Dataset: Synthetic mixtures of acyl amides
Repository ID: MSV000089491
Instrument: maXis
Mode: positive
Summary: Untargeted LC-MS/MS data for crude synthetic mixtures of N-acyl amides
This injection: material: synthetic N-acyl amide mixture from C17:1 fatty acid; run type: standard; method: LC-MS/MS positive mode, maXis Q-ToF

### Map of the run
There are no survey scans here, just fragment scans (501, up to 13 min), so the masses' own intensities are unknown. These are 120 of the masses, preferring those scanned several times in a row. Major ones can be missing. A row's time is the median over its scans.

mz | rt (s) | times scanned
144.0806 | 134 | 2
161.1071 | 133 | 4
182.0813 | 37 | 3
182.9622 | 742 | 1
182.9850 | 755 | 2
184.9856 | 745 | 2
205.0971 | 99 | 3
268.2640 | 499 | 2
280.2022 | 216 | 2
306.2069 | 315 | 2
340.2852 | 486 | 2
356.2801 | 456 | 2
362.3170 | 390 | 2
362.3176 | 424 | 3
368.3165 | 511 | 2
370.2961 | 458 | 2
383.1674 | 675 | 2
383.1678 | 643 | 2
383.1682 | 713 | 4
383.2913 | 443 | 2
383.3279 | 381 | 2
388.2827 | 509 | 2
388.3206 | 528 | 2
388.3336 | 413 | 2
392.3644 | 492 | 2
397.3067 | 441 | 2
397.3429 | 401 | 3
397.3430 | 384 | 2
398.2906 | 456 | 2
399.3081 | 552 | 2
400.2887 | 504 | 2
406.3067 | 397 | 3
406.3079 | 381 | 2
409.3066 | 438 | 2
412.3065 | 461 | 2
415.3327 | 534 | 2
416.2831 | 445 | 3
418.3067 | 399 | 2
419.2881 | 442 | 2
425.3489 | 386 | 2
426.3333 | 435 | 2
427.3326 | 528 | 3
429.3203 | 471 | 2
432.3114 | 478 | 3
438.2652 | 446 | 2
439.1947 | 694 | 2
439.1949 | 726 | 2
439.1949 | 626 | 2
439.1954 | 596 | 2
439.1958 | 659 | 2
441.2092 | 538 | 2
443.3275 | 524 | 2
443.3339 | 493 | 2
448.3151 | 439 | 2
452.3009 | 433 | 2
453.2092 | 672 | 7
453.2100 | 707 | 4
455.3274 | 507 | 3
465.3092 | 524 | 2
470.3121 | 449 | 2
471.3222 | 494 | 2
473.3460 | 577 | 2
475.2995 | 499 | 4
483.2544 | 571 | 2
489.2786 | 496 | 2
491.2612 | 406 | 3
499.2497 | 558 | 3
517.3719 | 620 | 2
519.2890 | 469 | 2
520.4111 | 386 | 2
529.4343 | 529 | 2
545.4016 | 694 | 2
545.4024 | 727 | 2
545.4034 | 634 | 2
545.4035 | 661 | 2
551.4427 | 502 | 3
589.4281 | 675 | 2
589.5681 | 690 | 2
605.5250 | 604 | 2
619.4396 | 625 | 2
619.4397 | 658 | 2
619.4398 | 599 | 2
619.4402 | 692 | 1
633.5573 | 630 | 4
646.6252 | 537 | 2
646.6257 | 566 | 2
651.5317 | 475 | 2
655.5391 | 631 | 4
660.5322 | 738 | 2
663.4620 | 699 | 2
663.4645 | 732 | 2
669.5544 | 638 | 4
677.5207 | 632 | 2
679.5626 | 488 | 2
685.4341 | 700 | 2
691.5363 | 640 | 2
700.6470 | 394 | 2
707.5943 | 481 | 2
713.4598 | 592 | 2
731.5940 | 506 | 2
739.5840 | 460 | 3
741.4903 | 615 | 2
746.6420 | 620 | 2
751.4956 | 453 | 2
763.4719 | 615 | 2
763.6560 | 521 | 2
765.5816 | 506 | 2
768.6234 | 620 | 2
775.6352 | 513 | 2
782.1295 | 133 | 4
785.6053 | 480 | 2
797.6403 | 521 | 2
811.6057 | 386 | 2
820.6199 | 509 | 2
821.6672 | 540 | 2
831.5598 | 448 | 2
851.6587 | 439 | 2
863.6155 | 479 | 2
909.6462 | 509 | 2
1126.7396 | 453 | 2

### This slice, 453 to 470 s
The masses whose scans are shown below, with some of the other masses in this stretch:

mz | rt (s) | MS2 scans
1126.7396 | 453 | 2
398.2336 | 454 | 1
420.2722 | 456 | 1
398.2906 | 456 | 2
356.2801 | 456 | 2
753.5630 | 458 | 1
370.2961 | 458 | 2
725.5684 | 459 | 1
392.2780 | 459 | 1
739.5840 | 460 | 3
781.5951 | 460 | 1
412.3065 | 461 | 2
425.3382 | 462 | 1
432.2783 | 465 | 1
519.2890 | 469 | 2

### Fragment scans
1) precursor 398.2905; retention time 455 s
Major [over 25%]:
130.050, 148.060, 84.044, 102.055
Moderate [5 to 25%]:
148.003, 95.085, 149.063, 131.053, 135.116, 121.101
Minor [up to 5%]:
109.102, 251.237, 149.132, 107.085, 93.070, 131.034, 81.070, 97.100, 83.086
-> Composition C22H40NO5+; not identified further. (p = 1.00). Likely class: Carboxylic acids and derivatives.
Peak formulas, by exact mass: 84.044: C4H6NO+; 95.085: C7H11+; 102.055: C4H8NO2+; 121.101: C9H13+; 130.050: C5H8NO3+; 135.116: C10H15+; 148.060: C5H10NO4+

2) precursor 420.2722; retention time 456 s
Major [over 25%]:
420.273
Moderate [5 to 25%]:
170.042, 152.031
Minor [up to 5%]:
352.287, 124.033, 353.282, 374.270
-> Likely formula C22H39NO5 ([M+Na]+, ion C22H39NNaO5+). (p = 0.80). Likely class: Carboxylic acids and derivatives.
Peak formulas, by exact mass: 152.031: C5H7NNaO3+; 170.042: C5H9NNaO4+; 420.273: precursor

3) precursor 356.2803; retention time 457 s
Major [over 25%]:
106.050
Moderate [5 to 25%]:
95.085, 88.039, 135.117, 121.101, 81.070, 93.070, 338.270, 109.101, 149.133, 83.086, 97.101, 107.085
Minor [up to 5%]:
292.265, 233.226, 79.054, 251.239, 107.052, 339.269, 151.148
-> Tentatively the lipid FA 17:1 amide of serine (C20H37NO4, [M+H]+). (p = 0.69).
Peak formulas, by exact mass: 81.070: C6H9+; 83.086: C6H11+; 88.039: C3H6NO2+; 93.070: C7H9+; 95.085: C7H11+; 97.101: C7H13+; 106.050: C3H8NO3+; 107.085: C8H11+; 109.101: C8H13+; 121.101: C9H13+; 135.117: C10H15+; 149.133: C11H17+; 292.265: C19H34NO+ loss of CH2O2 + H2O; 338.270: C20H36NO3+ loss of H2O

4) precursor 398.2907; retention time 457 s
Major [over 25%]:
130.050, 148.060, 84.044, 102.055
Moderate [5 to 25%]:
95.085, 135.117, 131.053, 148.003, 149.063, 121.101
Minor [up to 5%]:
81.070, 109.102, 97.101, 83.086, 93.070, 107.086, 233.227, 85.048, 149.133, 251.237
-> Appears at about the same time as scan 2, and the two masses fit one molecule, C22H39NO5, as [M+Na]+ there and [M+H]+ here. So this ion is probably C22H40NO5+.
Peak formulas, by exact mass: 84.044: C4H6NO+; 95.085: C7H11+; 102.055: C4H8NO2+; 121.101: C9H13+; 130.050: C5H8NO3+; 135.117: C10H15+; 148.060: C5H10NO4+

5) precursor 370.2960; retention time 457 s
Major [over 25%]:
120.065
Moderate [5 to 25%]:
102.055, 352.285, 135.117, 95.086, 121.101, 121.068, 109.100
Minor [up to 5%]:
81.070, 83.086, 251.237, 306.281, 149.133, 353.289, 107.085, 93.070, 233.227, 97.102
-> Composition C21H40NO4+; not identified further. (p = 1.00). Likely class: Carboxylic acids and derivatives.
Peak formulas, by exact mass: 81.070: C6H9+; 83.086: C6H11+; 95.086: C7H11+; 102.055: C4H8NO2+; 109.100: C8H13+; 120.065: C4H10NO3+; 121.101: C9H13+; 135.117: C10H15+; 352.285: C21H38NO3+ loss of H2O

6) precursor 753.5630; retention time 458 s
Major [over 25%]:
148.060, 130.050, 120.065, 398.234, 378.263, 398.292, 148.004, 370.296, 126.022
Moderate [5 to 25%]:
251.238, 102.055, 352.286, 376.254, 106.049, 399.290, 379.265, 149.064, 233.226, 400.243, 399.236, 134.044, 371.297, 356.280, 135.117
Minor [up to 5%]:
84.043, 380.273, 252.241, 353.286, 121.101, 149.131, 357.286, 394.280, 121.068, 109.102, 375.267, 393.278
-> By mass alone: 135.117 C10H15+, 130.050 C5H8NO3+, 120.065 C4H10NO3+, 106.049 C3H8NO3+, 102.055 C4H8NO2+. No formula scored well. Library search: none.

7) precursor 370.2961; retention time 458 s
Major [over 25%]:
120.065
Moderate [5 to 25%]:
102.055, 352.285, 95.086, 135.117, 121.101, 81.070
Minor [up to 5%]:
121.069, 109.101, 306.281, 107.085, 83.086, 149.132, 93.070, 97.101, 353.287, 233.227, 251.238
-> Composition C21H40NO4+; not identified further. (p = 1.00). Likely class: Carboxylic acids and derivatives.
Peak formulas, by exact mass: 81.070: C6H9+; 95.086: C7H11+; 102.055: C4H8NO2+; 109.101: C8H13+; 120.065: C4H10NO3+; 121.101: C9H13+; 135.117: C10H15+; 352.285: C21H38NO3+ loss of H2O

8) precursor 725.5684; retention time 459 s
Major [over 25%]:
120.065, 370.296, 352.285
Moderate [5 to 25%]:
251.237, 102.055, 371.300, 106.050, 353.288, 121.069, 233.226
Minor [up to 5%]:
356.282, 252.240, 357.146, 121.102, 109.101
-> By mass alone: 120.065 C4H10NO3+, 106.050 C3H8NO3+, 102.055 C4H8NO2+. No formula scored well. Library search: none.

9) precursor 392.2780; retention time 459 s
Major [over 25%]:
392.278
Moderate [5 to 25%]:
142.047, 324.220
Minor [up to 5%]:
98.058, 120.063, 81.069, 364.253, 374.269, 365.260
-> Likely formula C21H39NO4 ([M+Na]+, ion C21H39NNaO4+). (p = 0.72).
Peak formulas, by exact mass: 81.069: C6H9+; 98.058: C3H9NNaO+; 142.047: C4H9NNaO3+; 392.278: precursor

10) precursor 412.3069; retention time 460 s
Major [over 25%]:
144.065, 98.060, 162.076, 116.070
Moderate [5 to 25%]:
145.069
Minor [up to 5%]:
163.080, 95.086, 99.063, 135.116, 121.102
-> Composition C23H42NO5+; not identified further. (p = 1.00). Likely class: Fatty Acyls.
Peak formulas, by exact mass: 98.060: C5H8NO+; 116.070: C5H10NO2+; 144.065: C6H10NO3+; 162.076: C6H12NO4+

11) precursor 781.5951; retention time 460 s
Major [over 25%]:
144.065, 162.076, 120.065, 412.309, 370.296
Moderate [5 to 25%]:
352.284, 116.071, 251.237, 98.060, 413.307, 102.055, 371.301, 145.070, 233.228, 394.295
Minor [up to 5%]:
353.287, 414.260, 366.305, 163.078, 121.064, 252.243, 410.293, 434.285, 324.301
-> By mass alone: 144.065 C6H10NO3+, 120.065 C4H10NO3+, 102.055 C4H8NO2+. No formula scored well. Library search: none.

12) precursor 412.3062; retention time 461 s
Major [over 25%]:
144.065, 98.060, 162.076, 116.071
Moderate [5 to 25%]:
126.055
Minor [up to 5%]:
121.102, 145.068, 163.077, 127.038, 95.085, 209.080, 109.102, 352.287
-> Composition C23H42NO5+; not identified further. (p = 1.00). Likely class: Fatty Acyls.
Peak formulas, by exact mass: 98.060: C5H8NO+; 116.071: C5H10NO2+; 126.055: C6H8NO2+; 144.065: C6H10NO3+; 162.076: C6H12NO4+

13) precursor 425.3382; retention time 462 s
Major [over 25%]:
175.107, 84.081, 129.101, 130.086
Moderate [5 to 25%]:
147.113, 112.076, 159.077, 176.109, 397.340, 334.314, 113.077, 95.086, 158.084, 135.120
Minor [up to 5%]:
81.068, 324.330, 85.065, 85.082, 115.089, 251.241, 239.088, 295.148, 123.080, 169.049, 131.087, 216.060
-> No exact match. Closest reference: FA 17:1 amide of lysine ([M+H]+ 397.3425), shifted by +27.9949 (+CO). That gives C24H44N2O4 ([M+H]+). The formula is firmer than the structure.
Peak formulas, by exact mass: 84.081: C5H10N+; 95.086: C7H11+; 112.076: C6H10NO+; 123.080: C8H11O+; 129.101: C6H13N2O+; 130.086: C6H12NO2+; 147.113: C6H15N2O2+; 175.107: C7H15N2O3+; 397.340: C23H45N2O3+ loss of CO

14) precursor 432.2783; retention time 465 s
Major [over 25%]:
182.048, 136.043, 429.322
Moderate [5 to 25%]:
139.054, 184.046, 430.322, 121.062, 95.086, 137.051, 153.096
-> Ion formula probably C22H42NO5S+. Another ion of the same compound would help confirm this. (p = 0.70).
Peak formulas, by exact mass: 95.086: C7H11+; 136.043: C4H10NO2S+; 139.054: C11H7+; 182.048: C5H12NO4S+

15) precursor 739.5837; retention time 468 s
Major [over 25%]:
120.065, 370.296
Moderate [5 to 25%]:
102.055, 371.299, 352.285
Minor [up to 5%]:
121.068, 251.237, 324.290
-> Appears at about the same time as scan 9, and the two masses fit one molecule, C21H39NO4, as [M+Na]+ there and [2M+H]+ here. Without that clue: By mass alone: 120.065 C4H10NO3+, 102.055 C4H8NO2+. No formula scored well. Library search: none.

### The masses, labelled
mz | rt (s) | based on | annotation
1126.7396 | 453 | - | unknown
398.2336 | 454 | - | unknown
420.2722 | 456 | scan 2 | probably C22H39NO5 [M+Na]+
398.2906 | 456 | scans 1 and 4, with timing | probably [M+H]+ of the molecule that gives 420.2722 (C22H39NO5)
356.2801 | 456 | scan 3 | tentatively FA 17:1 amide of serine, C20H37NO4 [M+H]+
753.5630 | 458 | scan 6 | unknown
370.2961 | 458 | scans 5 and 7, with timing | probably [M+H]+ of the molecule that gives 392.2780 (C21H39NO4)
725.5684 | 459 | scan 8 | unknown
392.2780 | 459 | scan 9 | probably C21H39NO4 [M+Na]+
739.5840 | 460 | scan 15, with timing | probably [2M+H]+ of the molecule that gives 392.2780 (C21H39NO4)
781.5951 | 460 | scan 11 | unknown
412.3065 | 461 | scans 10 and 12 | C23H42NO5+
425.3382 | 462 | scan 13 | probably C24H44N2O4 [M+H]+
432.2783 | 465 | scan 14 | tentatively C22H42NO5S+
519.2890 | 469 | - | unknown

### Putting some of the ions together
- At 456 s, 2 masses probably come from one molecule, C22H39NO5: 420.2722 [M+Na]+ and 398.2906 [M+H]+.
- At 459 s, 3 masses probably come from one molecule, C21H39NO4: 392.2780 [M+Na]+, 370.2961 [M+H]+ and 739.5840 [2M+H]+.